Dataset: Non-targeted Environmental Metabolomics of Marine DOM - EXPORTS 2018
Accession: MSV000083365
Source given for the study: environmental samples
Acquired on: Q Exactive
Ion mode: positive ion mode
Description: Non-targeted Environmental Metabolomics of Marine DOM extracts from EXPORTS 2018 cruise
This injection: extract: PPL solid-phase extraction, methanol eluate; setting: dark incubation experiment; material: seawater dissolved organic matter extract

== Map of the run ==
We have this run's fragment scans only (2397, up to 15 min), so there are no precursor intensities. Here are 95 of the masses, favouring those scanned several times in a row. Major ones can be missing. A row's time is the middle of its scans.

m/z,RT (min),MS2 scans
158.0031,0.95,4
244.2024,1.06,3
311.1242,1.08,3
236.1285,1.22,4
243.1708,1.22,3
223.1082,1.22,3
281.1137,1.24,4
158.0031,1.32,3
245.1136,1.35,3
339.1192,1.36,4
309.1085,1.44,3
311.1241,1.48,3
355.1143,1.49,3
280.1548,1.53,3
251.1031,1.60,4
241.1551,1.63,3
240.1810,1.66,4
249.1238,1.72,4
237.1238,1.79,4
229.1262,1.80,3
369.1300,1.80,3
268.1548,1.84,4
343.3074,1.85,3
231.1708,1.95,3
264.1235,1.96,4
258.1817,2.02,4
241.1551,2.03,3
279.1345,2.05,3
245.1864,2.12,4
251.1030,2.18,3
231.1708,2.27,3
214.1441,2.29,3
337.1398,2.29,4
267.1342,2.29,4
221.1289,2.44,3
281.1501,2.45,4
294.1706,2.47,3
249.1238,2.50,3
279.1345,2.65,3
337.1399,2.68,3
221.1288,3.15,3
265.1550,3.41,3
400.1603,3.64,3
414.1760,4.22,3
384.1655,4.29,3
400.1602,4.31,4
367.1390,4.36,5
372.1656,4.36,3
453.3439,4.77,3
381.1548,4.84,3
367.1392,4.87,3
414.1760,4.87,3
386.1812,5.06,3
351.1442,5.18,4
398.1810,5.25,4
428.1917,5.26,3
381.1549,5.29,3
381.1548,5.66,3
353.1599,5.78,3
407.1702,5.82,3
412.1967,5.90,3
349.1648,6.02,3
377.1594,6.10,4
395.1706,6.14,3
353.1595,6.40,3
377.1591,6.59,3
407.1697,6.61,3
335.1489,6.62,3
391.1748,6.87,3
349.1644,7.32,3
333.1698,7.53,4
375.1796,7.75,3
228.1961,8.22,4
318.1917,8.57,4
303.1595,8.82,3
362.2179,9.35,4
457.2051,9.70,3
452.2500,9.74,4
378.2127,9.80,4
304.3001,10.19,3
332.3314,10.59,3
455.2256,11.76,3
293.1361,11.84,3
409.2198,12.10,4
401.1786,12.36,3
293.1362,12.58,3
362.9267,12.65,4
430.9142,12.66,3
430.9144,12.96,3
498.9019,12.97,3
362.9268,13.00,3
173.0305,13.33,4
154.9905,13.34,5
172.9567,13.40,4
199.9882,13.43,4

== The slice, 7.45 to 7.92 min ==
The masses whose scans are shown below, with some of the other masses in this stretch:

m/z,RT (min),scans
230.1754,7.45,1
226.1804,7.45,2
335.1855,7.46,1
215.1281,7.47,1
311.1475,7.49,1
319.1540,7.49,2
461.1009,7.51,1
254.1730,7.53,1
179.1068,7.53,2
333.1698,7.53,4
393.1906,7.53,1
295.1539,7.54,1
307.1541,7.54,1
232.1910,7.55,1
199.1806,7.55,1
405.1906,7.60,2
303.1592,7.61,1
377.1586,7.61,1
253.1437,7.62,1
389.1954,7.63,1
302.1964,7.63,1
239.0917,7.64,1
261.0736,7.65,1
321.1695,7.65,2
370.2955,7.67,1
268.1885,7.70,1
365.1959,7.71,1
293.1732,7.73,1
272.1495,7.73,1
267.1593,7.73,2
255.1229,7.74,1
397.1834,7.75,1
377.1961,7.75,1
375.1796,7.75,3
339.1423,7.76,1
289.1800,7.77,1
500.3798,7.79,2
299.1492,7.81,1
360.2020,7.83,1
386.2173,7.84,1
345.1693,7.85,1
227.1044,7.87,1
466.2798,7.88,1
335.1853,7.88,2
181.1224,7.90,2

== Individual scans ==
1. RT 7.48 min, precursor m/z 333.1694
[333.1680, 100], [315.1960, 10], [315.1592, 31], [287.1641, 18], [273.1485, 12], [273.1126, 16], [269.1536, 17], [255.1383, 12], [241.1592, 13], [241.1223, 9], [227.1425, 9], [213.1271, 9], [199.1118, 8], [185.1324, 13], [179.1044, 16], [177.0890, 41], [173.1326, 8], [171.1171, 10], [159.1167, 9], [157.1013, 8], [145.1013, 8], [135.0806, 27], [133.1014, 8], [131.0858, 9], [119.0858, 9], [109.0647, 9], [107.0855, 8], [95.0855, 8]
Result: Losses from the precursor: H2O to 315.1592, CH2O2 to 287.1641, C2H4O2 to 273.1485, CH2O2 + H2O to 269.1536. Tentative composition C19H25O5+. (p = 0.79)

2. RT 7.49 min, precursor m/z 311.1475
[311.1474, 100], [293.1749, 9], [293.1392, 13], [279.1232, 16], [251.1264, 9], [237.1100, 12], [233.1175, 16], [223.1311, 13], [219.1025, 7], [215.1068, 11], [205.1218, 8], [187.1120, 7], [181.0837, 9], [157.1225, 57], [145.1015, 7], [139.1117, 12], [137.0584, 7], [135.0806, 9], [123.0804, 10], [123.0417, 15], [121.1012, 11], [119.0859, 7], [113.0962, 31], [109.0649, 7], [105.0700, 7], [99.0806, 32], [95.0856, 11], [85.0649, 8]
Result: Losses from the precursor: C2H4O2 to 251.1264. C14H24NaO6+; most likely C14H24O6 as [M+Na]+. No structure assigned. A better scan would help confirm this. (p = 0.79)

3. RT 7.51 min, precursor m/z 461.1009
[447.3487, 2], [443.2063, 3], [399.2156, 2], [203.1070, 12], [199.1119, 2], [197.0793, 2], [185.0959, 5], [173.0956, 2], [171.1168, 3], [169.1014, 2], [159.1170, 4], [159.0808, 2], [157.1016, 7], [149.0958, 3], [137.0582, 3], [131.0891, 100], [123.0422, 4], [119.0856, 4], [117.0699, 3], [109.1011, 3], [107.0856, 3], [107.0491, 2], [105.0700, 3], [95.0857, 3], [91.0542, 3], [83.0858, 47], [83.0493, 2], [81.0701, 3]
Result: Small ions: 157.1016 C12H13+, 83.0858 C6H11+.

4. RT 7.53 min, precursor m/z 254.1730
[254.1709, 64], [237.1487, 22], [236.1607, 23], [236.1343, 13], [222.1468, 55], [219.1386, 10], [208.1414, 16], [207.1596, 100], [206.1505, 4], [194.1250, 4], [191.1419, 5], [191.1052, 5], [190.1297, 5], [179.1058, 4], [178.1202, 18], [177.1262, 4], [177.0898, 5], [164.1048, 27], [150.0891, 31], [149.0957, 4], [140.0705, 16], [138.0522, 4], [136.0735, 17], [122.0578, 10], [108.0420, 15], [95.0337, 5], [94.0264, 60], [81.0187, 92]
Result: Losses from the precursor: CH4O to 222.1468. Tentative formulas, best first: C12H25NNaO3+, score 0.20.

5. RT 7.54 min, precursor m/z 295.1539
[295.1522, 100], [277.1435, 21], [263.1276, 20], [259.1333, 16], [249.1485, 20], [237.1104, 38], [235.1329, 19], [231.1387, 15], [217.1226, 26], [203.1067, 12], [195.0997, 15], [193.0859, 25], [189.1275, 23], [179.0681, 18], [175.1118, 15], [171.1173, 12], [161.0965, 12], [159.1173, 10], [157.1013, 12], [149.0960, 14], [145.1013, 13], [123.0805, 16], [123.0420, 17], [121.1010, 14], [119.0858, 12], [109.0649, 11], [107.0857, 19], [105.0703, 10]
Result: Losses from the precursor: H2O to 277.1435, CH4O to 263.1276, CH2O2 to 249.1485, C2H4O2 to 235.1329. Small ions: 157.1013 C12H13+, 149.0960 C10H13O+, 145.1013 C11H13+, 121.1010 C9H13+, 107.0857 C8H11+.

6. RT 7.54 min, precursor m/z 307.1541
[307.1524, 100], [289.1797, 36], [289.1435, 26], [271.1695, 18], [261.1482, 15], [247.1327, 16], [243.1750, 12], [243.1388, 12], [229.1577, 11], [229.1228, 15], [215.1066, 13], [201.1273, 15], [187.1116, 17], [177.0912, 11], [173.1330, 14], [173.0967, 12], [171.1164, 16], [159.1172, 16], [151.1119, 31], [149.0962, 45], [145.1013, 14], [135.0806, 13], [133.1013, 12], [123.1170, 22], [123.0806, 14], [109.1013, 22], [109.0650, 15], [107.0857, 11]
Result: Losses from the precursor: H2O to 289.1435, CH2O2 to 261.1482, C2H4O2 to 247.1327, C6H10O5 to 145.1013. Small ions: 159.1172 C12H15+, 151.1119 C10H15O+, 149.0962 C10H13O+, 123.1170 C9H15+, 109.1013 C8H13+.

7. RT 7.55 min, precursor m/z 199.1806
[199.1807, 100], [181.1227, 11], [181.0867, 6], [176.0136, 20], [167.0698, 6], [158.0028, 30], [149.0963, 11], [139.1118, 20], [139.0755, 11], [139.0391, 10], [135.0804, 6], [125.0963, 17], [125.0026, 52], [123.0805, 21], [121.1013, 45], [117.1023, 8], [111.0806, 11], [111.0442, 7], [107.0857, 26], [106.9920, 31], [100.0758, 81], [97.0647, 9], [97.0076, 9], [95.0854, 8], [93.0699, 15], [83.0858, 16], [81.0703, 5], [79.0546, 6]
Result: C11H23N2O+; most likely C11H22N2O as [M+H]+. No structure assigned. A better scan would help confirm this. (p = 0.92)

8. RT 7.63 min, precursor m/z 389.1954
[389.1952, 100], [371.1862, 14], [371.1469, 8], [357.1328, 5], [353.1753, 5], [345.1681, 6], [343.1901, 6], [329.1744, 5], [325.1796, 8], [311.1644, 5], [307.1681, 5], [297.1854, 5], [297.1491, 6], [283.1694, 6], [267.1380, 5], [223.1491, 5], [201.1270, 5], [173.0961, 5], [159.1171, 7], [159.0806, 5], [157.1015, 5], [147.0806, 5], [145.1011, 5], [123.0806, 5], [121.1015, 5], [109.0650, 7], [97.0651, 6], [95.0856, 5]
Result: Losses from the precursor: 2 H2O to 353.1753, CH2O2 to 343.1901, C2H4O2 to 329.1744, CH2O2 + H2O to 325.1796. C22H29O6+; most likely C22H28O6 as [M+H]+. No structure assigned. (p = 0.82)

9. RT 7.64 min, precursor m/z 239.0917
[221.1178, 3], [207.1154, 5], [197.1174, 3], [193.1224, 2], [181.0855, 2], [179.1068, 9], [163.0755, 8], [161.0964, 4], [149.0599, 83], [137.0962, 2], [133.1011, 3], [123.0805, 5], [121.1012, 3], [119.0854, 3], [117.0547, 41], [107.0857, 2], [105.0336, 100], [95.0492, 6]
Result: C12H15O5+; most likely C12H14O5 as [M+H]+. No structure assigned. (p = 0.98) Likely class: Benzene and substituted derivatives.

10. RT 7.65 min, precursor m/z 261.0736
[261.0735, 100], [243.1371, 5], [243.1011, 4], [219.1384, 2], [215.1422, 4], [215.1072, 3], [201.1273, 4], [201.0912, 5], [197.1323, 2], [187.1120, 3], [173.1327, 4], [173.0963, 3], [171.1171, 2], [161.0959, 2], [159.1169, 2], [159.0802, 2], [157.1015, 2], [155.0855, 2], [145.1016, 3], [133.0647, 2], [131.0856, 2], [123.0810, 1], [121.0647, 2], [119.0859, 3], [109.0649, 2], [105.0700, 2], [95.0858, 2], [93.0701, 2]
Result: Comes out with scan 9, and together they fit one molecule, C12H14O5, as [M+H]+ there and [M+Na]+ here. The ion is then C12H14NaO5+.

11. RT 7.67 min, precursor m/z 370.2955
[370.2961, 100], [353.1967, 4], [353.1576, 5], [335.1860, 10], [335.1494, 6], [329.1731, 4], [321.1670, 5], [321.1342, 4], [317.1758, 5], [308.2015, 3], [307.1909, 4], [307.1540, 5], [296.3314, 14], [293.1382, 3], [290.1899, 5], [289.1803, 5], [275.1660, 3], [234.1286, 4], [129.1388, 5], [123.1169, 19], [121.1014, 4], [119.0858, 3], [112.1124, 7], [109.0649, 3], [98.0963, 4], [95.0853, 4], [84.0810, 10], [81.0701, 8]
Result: Composition C21H40NO4+; not identified further. A better scan would help confirm this.

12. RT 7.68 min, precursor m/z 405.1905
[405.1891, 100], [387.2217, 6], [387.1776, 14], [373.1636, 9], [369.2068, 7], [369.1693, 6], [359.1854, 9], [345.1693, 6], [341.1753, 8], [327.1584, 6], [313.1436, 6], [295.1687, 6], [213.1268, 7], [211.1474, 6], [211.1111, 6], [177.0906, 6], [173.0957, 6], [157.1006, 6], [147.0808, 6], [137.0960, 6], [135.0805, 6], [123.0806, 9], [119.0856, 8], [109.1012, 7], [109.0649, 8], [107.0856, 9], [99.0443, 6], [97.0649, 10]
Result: Losses from the precursor: CH4O to 373.1636, 2 H2O to 369.1693, CH2O2 to 359.1854, CH2O2 + H2O to 341.1753. Tentative composition C22H29O7+. (p = 0.79)

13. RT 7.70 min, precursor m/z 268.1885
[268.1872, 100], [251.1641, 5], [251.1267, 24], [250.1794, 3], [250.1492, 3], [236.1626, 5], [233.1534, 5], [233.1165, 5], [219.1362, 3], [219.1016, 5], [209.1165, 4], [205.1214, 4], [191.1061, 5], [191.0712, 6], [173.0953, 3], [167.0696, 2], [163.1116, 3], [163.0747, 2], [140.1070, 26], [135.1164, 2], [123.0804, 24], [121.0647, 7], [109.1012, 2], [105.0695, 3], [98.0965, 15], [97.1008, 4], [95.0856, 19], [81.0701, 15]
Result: Losses from the precursor: CH4O to 236.1626. Small ions: 105.0695 C8H9+, 98.0965 C6H12N+, 97.1008 C7H13+.

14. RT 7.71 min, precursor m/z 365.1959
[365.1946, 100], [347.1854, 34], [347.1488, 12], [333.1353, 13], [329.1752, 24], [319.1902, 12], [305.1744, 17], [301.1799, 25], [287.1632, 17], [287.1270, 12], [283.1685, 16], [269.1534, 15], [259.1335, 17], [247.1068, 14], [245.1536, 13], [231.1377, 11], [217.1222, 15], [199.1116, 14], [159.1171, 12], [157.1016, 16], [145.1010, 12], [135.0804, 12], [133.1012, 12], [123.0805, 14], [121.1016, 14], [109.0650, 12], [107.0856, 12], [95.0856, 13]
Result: Losses from the precursor: H2O to 347.1854, 2 H2O to 329.1752, C2H4O2 to 305.1744, CH2O2 + H2O to 301.1799. C20H29O6+; most likely C20H28O6 as [M+H]+. No structure assigned. A better scan would help confirm this. (p = 0.84)

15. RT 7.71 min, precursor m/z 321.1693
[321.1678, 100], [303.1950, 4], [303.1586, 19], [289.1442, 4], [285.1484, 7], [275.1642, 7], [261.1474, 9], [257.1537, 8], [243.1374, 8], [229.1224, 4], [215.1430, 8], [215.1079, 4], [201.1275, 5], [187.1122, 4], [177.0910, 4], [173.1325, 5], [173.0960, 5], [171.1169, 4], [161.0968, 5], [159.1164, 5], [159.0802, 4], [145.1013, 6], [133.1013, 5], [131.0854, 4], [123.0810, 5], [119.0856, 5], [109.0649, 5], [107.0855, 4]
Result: Losses from the precursor: H2O to 303.1586, CH2O2 to 275.1642, C2H4O2 to 261.1474, CH2O2 + H2O to 257.1537. Small ions: 173.1325 C13H17+, 145.1013 C11H13+, 133.1013 C10H13+, 119.0856 C9H11+, 109.0649 C7H9O+.

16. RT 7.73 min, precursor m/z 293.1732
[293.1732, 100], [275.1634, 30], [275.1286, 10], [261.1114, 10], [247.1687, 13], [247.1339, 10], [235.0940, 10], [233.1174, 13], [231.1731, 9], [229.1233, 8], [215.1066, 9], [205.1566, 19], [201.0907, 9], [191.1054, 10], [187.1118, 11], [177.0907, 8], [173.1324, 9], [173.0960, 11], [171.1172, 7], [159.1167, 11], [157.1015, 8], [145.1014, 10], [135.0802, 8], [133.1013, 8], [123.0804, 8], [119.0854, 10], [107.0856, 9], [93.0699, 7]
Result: Losses from the precursor: H2O to 275.1634, CH2O2 to 247.1687. C15H26NaO4+; most likely C15H26O4 as [M+Na]+. No structure assigned. A better scan would help confirm this. (p = 0.75)

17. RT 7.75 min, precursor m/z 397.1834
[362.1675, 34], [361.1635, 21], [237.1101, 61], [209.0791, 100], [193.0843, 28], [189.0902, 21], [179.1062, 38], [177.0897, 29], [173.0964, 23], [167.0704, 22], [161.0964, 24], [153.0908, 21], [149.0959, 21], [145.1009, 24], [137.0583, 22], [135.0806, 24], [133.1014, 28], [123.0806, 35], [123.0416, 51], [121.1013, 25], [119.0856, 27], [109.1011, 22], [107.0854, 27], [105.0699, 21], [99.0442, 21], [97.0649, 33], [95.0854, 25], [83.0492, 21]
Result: Losses from the precursor: 2 H2O to 361.1635. Small ions: 133.1014 C10H13+, 121.1013 C9H13+, 119.0856 C9H11+, 107.0854 C8H11+, 97.0649 C6H9O+.

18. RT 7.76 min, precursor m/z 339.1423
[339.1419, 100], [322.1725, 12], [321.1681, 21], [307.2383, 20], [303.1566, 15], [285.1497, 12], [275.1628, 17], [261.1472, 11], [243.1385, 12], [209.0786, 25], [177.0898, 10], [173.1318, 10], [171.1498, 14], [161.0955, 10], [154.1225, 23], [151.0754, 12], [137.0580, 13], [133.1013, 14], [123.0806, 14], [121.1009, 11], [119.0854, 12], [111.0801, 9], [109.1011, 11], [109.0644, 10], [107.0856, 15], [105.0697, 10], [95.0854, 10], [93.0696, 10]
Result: Losses from the precursor: C6H10O5 to 177.0898. Tentative composition C15H24NaO7+. A better scan would help confirm this. (p = 0.79)

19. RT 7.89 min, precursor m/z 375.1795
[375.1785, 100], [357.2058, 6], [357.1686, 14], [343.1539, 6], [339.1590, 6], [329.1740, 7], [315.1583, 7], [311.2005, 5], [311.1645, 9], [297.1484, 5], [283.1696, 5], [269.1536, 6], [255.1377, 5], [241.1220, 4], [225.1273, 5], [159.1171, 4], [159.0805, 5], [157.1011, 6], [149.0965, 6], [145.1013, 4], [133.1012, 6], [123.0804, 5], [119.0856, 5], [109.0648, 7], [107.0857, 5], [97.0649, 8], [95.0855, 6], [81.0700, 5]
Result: Losses from the precursor: H2O to 357.1686, CH2O2 to 329.1740, C2H4O2 to 315.1583, CH2O2 + H2O to 311.1645. Tentative composition C21H27O6+. (p = 0.81)

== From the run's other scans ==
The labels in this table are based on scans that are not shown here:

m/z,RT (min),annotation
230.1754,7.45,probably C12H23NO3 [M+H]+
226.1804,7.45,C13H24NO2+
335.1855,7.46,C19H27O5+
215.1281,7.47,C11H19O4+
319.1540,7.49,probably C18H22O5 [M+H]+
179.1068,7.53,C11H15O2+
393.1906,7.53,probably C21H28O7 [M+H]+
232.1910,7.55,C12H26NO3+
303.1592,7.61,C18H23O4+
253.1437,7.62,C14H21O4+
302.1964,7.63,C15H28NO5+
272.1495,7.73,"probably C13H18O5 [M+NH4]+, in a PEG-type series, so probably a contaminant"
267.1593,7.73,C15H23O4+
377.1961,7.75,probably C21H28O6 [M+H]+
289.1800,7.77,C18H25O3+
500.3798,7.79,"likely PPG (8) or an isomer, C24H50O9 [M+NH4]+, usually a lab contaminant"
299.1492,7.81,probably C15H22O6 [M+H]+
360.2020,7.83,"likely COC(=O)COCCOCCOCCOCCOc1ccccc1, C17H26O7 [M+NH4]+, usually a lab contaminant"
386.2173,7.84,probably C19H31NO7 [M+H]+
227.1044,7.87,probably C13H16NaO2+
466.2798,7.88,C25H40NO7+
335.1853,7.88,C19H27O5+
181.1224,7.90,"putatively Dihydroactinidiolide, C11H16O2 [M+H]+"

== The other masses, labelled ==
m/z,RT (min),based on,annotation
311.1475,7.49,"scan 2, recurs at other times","probably C14H24O6 [M+Na]+ (perhaps background, or a peak's tail)"
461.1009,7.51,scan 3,unassigned
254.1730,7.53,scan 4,unassigned
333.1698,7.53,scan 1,tentatively C19H25O5+
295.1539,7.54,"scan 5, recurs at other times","unassigned (perhaps background, or a peak's tail)"
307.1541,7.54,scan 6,unassigned
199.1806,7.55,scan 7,probably C11H22N2O [M+H]+
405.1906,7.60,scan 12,tentatively C22H29O7+
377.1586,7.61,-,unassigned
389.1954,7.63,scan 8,probably C22H28O6 [M+H]+
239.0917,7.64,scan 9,probably C12H14O5 [M+H]+
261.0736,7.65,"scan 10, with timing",probably [M+Na]+ of the molecule that gives 239.0917 (C12H14O5)
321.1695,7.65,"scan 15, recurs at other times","unassigned (perhaps background, or a peak's tail)"
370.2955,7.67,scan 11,probably C21H40NO4+
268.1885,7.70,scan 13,unassigned
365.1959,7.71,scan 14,probably C20H28O6 [M+H]+
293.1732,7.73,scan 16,probably C15H26O4 [M+Na]+
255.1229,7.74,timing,"probably [M+H]+ of the molecule that gives 272.1495 (C13H18O5), in a PEG-type series, so probably a contaminant"
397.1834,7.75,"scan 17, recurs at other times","unassigned (perhaps background, or a peak's tail)"
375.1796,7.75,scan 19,tentatively C21H27O6+
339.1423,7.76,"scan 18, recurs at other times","tentatively C15H24NaO7+ (perhaps background, or a peak's tail)"
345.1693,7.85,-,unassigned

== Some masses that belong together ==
- At 7.64 min, 2 masses probably come from one molecule, C12H14O5: 239.0917 [M+H]+ and 261.0736 [M+Na]+.
- At 7.73 min, 2 masses probably come from one molecule, C13H18O5, in a PEG-type series, so probably a contaminant: 272.1495 [M+NH4]+ and 255.1229 [M+H]+.